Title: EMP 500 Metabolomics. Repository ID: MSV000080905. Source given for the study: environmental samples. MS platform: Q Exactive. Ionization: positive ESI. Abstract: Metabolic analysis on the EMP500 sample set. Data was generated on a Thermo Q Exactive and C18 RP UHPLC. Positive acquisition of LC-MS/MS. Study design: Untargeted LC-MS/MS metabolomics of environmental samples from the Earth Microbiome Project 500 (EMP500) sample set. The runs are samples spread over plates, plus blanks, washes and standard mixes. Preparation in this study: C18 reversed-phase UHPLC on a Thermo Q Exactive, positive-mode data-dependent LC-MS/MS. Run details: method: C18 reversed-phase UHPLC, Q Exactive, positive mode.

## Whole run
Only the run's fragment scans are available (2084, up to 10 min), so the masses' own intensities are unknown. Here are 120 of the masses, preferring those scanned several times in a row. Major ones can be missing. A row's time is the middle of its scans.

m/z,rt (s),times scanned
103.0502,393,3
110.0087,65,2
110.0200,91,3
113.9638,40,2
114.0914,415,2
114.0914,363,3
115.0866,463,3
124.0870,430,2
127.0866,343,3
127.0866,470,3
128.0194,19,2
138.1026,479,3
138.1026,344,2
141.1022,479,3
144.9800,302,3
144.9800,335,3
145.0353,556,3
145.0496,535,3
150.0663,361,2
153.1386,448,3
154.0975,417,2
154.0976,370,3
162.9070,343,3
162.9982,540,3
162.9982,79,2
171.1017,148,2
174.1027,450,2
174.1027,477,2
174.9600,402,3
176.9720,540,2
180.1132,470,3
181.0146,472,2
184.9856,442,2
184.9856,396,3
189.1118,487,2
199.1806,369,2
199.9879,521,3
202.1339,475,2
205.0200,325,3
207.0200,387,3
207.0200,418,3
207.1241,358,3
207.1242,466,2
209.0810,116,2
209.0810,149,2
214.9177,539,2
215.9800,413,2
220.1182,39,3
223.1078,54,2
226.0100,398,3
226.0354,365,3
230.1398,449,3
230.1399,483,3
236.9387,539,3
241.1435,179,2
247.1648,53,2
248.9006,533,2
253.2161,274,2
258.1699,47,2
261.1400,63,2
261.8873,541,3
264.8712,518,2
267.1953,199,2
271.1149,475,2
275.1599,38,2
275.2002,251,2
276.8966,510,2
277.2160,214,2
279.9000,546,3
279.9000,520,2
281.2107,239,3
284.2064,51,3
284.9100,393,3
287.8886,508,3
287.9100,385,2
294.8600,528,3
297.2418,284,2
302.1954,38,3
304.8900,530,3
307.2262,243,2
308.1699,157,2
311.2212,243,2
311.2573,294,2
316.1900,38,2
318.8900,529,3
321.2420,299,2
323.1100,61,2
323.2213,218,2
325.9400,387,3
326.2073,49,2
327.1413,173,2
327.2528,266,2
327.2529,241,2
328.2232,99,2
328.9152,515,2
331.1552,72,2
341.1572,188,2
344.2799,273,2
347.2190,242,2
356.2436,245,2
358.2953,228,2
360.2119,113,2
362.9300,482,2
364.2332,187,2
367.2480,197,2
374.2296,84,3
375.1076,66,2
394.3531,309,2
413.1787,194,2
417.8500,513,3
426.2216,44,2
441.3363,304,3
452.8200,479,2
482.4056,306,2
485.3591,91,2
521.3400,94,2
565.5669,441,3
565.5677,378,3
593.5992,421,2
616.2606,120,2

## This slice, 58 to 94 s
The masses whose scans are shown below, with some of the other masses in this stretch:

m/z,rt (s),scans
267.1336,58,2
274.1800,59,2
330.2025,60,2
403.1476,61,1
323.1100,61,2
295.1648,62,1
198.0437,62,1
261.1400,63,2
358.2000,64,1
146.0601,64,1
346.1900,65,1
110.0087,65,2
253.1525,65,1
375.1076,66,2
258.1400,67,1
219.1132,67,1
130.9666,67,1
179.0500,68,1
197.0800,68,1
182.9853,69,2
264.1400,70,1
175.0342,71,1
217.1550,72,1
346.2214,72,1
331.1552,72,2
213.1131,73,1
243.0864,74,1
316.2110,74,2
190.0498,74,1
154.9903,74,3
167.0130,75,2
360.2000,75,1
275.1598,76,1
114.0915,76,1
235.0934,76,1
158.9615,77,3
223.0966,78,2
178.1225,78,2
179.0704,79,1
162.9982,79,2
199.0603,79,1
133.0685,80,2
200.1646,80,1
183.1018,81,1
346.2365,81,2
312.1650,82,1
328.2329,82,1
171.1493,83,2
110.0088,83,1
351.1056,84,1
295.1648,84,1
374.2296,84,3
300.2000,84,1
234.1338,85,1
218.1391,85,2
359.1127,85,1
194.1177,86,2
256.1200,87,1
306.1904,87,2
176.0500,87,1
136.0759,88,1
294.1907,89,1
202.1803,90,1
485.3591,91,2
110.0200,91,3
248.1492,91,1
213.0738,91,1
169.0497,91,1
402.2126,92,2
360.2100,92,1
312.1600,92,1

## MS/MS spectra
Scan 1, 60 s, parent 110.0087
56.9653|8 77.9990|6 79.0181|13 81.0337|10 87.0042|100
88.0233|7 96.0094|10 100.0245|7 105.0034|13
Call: Reads as magnesium adduct ion (MgC3H4NO2+). Confidence 0.94.

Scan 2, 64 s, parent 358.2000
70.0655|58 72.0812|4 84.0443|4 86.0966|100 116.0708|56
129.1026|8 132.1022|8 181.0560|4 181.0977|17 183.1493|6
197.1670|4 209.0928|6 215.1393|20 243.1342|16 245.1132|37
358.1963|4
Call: Ion C16H28N3O6+, likely [M+H]+ of C16H27N3O6; structure open. Confidence 0.95.
Peak assignments:
70.0655: C4H8N+
72.0812: C4H10N+
84.0443: C4H6NO+
86.0966: C5H12N+
116.0708: C5H10NO2+
129.1026: C6H13N2O+
132.1022: C6H14NO2+
181.0977: C9H13N2O2+
183.1493: C10H19N2O+
209.0928: C10H13N2O3+
215.1393: C10H19N2O3+
243.1342: C11H19N2O4+
245.1132: C10H17N2O5+
358.1963: C16H28N3O6+ precursor

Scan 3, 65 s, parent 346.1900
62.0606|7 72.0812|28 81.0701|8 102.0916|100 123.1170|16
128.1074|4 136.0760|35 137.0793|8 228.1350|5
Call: Low-mass fragments fit 123.1170 C9H15+, 81.0701 C6H9+, 72.0812 C4H10N+, 62.0606 C2H8NO+.

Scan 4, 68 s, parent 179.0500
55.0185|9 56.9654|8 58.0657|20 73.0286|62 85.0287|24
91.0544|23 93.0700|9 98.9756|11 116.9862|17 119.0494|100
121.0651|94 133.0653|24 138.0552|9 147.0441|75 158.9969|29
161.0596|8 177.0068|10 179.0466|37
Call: Low-mass fragments fit 85.0287 C4H5O2+, 73.0286 C3H5O2+, 58.0657 C3H8N+, 55.0185 C3H3O+.

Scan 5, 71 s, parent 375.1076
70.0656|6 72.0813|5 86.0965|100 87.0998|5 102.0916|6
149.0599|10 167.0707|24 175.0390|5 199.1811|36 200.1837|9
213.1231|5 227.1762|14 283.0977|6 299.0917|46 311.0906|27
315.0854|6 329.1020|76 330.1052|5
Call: Losses from the precursor: CH2O2 to 329.1020, CH2O2 + H2O to 311.0906. Low-mass fragments fit 86.0965 C5H12N+, 70.0656 C4H8N+. Often a marker: 86.0965 (leucine or isoleucine immonium); isomers are possible.

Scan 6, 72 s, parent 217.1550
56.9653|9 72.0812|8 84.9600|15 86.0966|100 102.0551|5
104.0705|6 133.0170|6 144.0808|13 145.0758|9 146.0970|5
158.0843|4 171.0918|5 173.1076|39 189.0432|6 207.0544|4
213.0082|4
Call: Ion C10H21N2O3+, likely [M+H]+ of C10H20N2O3; structure open. Confidence 0.96.
Peak assignments:
72.0812: C4H10N+
86.0966: C5H12N+
102.0551: C4H8NO2+
104.0705: C4H10NO2+
146.0970: C10H12N+

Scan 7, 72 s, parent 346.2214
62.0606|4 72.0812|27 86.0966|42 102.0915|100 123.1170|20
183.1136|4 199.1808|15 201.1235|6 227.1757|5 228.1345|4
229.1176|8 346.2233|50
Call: Ion C17H32NO6+, likely [M+H]+ of C17H31NO6; structure open. Confidence 0.91.
Candidates for C17H31NO6 [M+H]+, with the chance of each:
0.16 CC1(C)CC(OC(=O)CCC(=O)OCCO)CC(C)(C)N1CCO (in silico)
0.05 CC1(C)CC(OCCOC(=O)CCC(=O)O)CC(C)(C)N1CCO (in silico)
0.79 none of these
Peak assignments:
62.0606: C2H8NO+
72.0812: C4H10N+
86.0966: C5H12N+
102.0915: C5H12NO+
123.1170: C9H15+
346.2233: C17H32NO6+ precursor

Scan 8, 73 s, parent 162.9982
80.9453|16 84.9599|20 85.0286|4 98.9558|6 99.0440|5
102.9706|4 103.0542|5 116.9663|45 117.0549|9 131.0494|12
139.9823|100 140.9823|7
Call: Reads as inorganic or metal-containing ion. This scan alone may not settle the call. Confidence 0.78.

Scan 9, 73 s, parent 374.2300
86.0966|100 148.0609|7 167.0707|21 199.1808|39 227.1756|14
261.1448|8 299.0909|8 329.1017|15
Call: [M+H]+ of C17H31N3O6; a weak lead is Ile-Ile-Glu, CCC(C)C(N)C(=O)NC(C(=O)NC(CCC(=O)O)C(=O)O)C(C)CC or something close to it. Confidence 0.51.
Candidates for C17H31N3O6 [M+H]+, with the chance of each:
0.16 Ile-Ile-Glu, CCC(C)C(N)C(=O)NC(C(=O)NC(CCC(=O)O)C(=O)O)C(C)CC
0.10 Leu-Leu-Glu, CC(C)CC(N)C(=O)NC(CC(C)C)C(=O)NC(CCC(=O)O)C(=O)O
0.07 Ile-Leu-Glu, CCC(C)C(N)C(=O)NC(CC(C)C)C(=O)NC(CCC(=O)O)C(=O)O
0.05 Leu-Ile-Glu, CCC(C)C(NC(=O)C(N)CC(C)C)C(=O)NC(CCC(=O)O)C(=O)O
0.62 none of these
Peak assignments:
86.0966: C5H12N+
148.0609: C5H10NO4+
167.0707: C9H11O3+
199.1808: C11H23N2O+
227.1756: C12H23N2O2+
261.1448: C11H21N2O5+

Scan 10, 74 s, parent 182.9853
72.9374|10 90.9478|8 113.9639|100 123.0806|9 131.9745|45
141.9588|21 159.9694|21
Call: Reads as inorganic or metal-containing ion. Confidence 0.80.

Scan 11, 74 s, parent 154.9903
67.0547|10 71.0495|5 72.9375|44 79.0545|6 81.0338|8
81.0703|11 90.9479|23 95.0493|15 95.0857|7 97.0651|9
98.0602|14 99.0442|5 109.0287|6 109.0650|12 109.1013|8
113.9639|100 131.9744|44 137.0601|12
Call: Reads as inorganic or metal-containing ion. Confidence 0.80.

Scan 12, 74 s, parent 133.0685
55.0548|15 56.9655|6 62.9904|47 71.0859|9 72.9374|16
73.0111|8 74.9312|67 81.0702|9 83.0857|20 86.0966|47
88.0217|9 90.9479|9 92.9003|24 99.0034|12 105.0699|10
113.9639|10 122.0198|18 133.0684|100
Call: Low-mass fragments fit 83.0857 C6H11+, 71.0859 C5H11+, 55.0548 C4H7+.

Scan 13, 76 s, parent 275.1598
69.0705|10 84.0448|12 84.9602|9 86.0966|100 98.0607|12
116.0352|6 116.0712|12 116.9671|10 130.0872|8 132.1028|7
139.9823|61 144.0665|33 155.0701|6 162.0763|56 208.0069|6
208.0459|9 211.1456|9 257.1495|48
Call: Ion C12H23N2O5+, likely [M+H]+ of C12H22N2O5; structure open. Confidence 1.00.
Candidates for C12H22N2O5 [M+H]+, with the chance of each:
0.08 2-[[(2S)-2-amino-3-methylpentanoyl]amino]hexanedioic acid, CCC(C)C(N)C(=O)NC(CCCC(=O)O)C(=O)O (in silico)
0.04 CCC(C)C(N)C(=O)NC(C(=O)O)C(C)CC(=O)O (in silico)
0.88 none of these
Peak assignments:
69.0705: C5H9+
84.0448: C4H6NO+
86.0966: C5H12N+
98.0607: C5H8NO+
116.0352: C4H6NO3+
116.0712: C5H10NO2+
130.0872: C6H12NO2+
132.1028: C6H14NO2+
144.0665: C6H10NO3+
155.0701: C8H11O3+
162.0763: C6H12NO4+
211.1456: C11H19N2O2+ loss of CH2O2 + H2O
257.1495: C12H21N2O4+ loss of H2O

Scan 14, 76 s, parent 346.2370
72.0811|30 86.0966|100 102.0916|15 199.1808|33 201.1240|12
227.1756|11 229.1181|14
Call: Low-mass fragments fit 86.0966 C5H12N+, 72.0811 C4H10N+. Often a marker: 86.0966 (leucine or isoleucine immonium); isomers are possible.

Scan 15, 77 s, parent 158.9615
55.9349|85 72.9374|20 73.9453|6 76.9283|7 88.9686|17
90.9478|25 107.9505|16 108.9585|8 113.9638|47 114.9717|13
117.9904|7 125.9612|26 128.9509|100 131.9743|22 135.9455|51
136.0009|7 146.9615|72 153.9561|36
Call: Reads as salt cluster ion. Confidence 0.80.

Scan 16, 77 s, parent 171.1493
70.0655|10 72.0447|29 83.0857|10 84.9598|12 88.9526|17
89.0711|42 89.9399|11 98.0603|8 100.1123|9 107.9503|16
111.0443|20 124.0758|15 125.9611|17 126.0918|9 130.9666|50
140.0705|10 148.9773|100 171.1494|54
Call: Best ion formula, uncertain: C9H19N2O+. Much of the strong signal is not assigned to this ion.

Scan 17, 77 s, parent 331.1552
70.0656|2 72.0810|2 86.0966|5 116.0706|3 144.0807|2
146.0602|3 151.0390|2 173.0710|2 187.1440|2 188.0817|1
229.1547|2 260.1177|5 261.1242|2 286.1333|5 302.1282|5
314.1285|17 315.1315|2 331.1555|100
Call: Best ion formula, uncertain: C20H19N4O+. Confidence 0.57.
Peak assignments:
70.0656: C4H8N+
72.0810: C4H10N+
144.0807: C10H10N+
146.0602: C9H8NO+
173.0710: C10H9N2O+
188.0817: C10H10N3O+
260.1177: C17H14N3+ loss of C3H5NO
286.1333: C19H16N3+ loss of CH3NO
302.1282: C19H16N3O+ loss of CH3N
314.1285: C20H16N3O+ loss of NH3
331.1555: C20H19N4O+ precursor

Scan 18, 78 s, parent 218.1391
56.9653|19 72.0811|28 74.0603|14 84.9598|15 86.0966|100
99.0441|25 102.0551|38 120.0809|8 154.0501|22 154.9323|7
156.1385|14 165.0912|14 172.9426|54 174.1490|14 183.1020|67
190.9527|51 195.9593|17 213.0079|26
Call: Best ion formula, uncertain: C10H20NO4+. Confidence 0.83.
Peak assignments:
72.0811: C4H10N+
74.0603: C3H8NO+
86.0966: C5H12N+
99.0441: C5H7O2+
102.0551: C4H8NO2+
120.0809: C8H10N+
156.1385: C9H18NO+ loss of CH2O3
165.0912: C10H13O2+ loss of 2 H2O + NH3
174.1490: C9H20NO2+ loss of CO2
183.1020: C10H15O3+ loss of H2O + NH3

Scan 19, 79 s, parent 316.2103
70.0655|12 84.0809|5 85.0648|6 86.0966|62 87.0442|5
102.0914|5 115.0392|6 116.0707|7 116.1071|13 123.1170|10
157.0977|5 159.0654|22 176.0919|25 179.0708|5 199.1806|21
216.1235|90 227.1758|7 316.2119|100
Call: Tentatively COC(=O)CCC(=O)OCCN1C(C)(C)CC(O)CC1(C)C (C16H29NO5, [M+H]+). Confidence 0.56.
Candidates for C16H29NO5 [M+H]+, with the chance of each:
0.56 COC(=O)CCC(=O)OCCN1C(C)(C)CC(O)CC1(C)C
0.04 C=C(CC(=O)OC)OOCCN1C(C)(C)CC(O)CC1(C)C
0.40 none of these
Peak assignments:
70.0655: C4H8N+
84.0809: C5H10N+
85.0648: C5H9O+
86.0966: C5H12N+
87.0442: C4H7O2+
102.0914: C5H12NO+
115.0392: C5H7O3+
116.0707: C5H10NO2+
116.1071: C6H14NO+
123.1170: C9H15+
159.0654: C7H11O4+
176.0919: C7H14NO4+
216.1235: C10H18NO4+
316.2119: C16H30NO5+ precursor

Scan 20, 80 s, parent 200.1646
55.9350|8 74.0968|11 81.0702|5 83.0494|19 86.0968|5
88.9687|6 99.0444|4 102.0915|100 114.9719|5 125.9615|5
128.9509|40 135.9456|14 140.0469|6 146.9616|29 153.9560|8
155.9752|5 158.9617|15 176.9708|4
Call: Composition C11H22NO2+; not identified further. Confidence 0.93.
Peak assignments:
81.0702: C6H9+
83.0494: C5H7O+
99.0444: C5H7O2+

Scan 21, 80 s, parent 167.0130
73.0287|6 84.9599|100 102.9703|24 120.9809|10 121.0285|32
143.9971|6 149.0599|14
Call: Reads as calcium adduct ion (CaC5H7N2O2+). This scan alone may not settle the call. Confidence 0.85.

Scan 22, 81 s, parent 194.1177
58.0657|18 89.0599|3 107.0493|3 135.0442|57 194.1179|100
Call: Ion C11H16NO2+, likely [M]+ of C11H16NO2; structure open. Confidence 0.88.
Candidates for C11H16NO2 [M]+, with the chance of each:
0.57 (4-carboxyphenyl)methyl-trimethylazanium, C[N+](C)(C)Cc1ccc(C(=O)O)cc1
0.06 (3-carboxyphenyl)methyl-trimethylazanium, C[N+](C)(C)Cc1cccc(C(=O)O)c1
0.37 none of these
Peak assignments:
58.0657: C3H8N+
107.0493: C7H7O+ loss of C4H9NO
135.0442: C8H7O2+ loss of C3H9N
194.1179: C11H16NO2+ precursor

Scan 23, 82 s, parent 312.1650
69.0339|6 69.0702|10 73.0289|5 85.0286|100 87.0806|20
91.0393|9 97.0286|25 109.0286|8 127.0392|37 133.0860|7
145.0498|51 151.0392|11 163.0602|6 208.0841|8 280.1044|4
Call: Ion C12H26NO8+, likely [M+NH4]+ of C12H22O8; structure open. Confidence 0.98.
Peak assignments:
69.0339: C4H5O+
69.0702: C5H9+
73.0289: C3H5O2+
85.0286: C4H5O2+
87.0806: C5H11O+
91.0393: C3H7O3+
97.0286: C5H5O2+
109.0286: C6H5O2+
127.0392: C6H7O3+
133.0860: C6H13O3+
145.0498: C6H9O4+
151.0392: C8H7O3+
163.0602: C6H11O5+

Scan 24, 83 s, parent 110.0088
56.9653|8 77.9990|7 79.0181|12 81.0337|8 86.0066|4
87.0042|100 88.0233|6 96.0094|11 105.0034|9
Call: Reads as magnesium adduct ion (MgC3H4NO2+). Confidence 0.94.

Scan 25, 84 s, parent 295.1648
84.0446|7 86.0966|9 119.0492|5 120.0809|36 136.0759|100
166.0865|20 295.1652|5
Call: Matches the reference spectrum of H-Tyr-Leu-OH. Formula C15H22N2O4, ion [M+H]+, structure CC(C)CC(NC(=O)C(N)Cc1ccc(O)cc1)C(=O)O. Regioisomers cannot be ruled out by MS2.
Peak assignments:
84.0446: C4H6NO+
86.0966: C5H12N+
119.0492: C8H7O+
120.0809: C8H10N+
136.0759: C8H10NO+
166.0865: C9H12NO2+
295.1652: C15H23N2O4+ precursor

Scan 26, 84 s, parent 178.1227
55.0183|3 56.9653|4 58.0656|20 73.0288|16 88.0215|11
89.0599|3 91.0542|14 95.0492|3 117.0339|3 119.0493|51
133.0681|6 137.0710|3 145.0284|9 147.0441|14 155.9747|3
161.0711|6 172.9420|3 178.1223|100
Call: Best ion formula, uncertain: C11H16NO+. Confidence 0.78.
Candidates for C11H16NO [M]+, with the chance of each:
0.25 trimethyl(phenacyl)azanium, C[N+](C)(C)CC(=O)c1ccccc1
0.20 (2-formylphenyl)methyl-trimethylazanium, C[N+](C)(C)Cc1ccccc1C=O
0.05 (3-formylphenyl)methyl-trimethylazanium, C[N+](C)(C)Cc1cccc(C=O)c1
0.05 (4-formylphenyl)methyl-trimethylazanium, C[N+](C)(C)Cc1ccc(C=O)cc1
0.45 none of these
Peak assignments:
55.0183: C3H3O+
58.0656: C3H8N+
91.0542: C7H7+ loss of C4H9NO
95.0492: C6H7O+ loss of C5H9N
119.0493: C8H7O+ loss of C3H9N
178.1223: C11H16NO+ precursor

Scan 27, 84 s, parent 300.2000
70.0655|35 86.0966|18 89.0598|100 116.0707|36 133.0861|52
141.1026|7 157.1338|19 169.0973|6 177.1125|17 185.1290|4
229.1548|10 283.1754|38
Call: Composition C12H30NO7+; not identified further. Confidence 1.00.
Peak assignments:
89.0598: C4H9O2+
133.0861: C6H13O3+
283.1754: C12H27O7+ loss of NH3

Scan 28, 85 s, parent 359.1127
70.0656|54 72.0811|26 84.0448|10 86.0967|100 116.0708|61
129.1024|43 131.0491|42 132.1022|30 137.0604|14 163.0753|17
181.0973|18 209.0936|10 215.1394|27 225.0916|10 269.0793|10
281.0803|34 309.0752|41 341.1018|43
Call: Losses from the precursor: H2O to 341.1018. Low-mass fragments fit 116.0708 C5H10NO2+, 86.0967 C5H12N+, 84.0448 C4H6NO+, 72.0811 C4H10N+, 70.0656 C4H8N+. Often a marker: 86.0967 (leucine or isoleucine immonium), 70.0656 (proline immonium); isomers are possible.

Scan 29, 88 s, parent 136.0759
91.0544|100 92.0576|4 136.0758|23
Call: Composition C8H10NO+; not identified further. Confidence 1.00.
Peak assignments:
91.0544: C7H7+ loss of CH3NO
136.0758: C8H10NO+ precursor

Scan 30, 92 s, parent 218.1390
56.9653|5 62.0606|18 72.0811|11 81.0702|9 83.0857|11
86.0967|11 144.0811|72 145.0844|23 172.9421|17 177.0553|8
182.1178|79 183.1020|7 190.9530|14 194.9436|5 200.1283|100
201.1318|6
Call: Composition C10H20NO4+; not identified further. Confidence 1.00.
Peak assignments:
62.0606: C2H8NO+
72.0811: C4H10N+
81.0702: C6H9+
83.0857: C6H11+
86.0967: C5H12N+
182.1178: C10H16NO2+ loss of 2 H2O
183.1020: C10H15O3+ loss of H2O + NH3
200.1283: C10H18NO3+ loss of H2O

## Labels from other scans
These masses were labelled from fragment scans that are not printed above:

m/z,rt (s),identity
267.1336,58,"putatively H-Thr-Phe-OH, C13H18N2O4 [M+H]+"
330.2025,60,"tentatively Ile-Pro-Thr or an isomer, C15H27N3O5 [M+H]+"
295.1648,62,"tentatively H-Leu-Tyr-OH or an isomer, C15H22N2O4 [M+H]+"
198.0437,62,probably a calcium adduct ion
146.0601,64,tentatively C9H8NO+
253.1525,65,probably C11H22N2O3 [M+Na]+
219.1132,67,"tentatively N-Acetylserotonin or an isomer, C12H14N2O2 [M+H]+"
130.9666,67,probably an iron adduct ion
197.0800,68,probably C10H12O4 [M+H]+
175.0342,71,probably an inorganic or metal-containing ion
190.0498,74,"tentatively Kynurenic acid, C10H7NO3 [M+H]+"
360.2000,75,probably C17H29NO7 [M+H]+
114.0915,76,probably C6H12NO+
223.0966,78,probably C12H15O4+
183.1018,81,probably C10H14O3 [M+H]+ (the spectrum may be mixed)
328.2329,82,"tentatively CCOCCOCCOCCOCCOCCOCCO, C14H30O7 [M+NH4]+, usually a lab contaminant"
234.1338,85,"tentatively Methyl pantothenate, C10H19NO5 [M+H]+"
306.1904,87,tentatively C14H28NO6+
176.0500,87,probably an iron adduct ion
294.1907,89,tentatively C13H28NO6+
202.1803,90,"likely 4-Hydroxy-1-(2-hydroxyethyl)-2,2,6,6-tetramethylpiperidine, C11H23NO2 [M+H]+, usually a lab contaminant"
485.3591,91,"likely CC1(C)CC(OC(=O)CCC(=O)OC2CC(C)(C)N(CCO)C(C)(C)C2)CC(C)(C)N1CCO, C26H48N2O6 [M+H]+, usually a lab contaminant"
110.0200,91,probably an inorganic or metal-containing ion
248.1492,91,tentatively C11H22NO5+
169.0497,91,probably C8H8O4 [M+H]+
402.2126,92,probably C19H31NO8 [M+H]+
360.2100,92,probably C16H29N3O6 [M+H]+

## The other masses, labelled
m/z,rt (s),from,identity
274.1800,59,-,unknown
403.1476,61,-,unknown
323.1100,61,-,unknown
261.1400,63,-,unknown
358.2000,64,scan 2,probably C16H27N3O6 [M+H]+
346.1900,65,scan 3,unknown
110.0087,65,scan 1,probably a magnesium adduct ion
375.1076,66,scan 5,unknown
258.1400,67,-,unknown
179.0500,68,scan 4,unknown
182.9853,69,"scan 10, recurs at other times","probably an inorganic or metal-containing ion (perhaps background, or a peak's tail)"
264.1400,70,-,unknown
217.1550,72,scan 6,probably C10H20N2O3 [M+H]+
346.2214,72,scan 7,probably C17H31NO6 [M+H]+
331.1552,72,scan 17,tentatively C20H19N4O+
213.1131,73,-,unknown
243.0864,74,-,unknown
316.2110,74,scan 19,"tentatively COC(=O)CCC(=O)OCCN1C(C)(C)CC(O)CC1(C)C, C16H29NO5 [M+H]+, usually a lab contaminant"
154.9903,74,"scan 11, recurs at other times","probably an inorganic or metal-containing ion (perhaps background, or a peak's tail)"
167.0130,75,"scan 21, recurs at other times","probably a calcium adduct ion (perhaps background, or a peak's tail)"
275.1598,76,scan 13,probably C12H22N2O5 [M+H]+
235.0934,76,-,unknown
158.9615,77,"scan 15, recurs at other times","probably a salt cluster ion (perhaps background, or a peak's tail)"
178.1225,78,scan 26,tentatively C11H16NO+
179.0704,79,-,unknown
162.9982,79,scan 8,probably an inorganic or metal-containing ion
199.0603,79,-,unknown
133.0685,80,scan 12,unknown
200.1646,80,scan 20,C11H22NO2+
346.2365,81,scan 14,unknown
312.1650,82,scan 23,probably C12H22O8 [M+NH4]+
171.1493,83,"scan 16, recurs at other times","tentatively C9H19N2O+ (the spectrum may be mixed) (perhaps background, or a peak's tail)"
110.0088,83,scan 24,probably a magnesium adduct ion
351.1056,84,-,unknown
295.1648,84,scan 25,"putatively H-Tyr-Leu-OH or an isomer, C15H22N2O4 [M+H]+"
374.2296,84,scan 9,"tentatively Ile-Ile-Glu or an isomer, C17H31N3O6 [M+H]+"
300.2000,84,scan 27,C12H30NO7+
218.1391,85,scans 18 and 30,tentatively C10H20NO4+
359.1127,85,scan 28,unknown
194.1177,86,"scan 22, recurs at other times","probably C11H16NO2 [M]+ (perhaps background, or a peak's tail)"
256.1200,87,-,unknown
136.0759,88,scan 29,C8H10NO+
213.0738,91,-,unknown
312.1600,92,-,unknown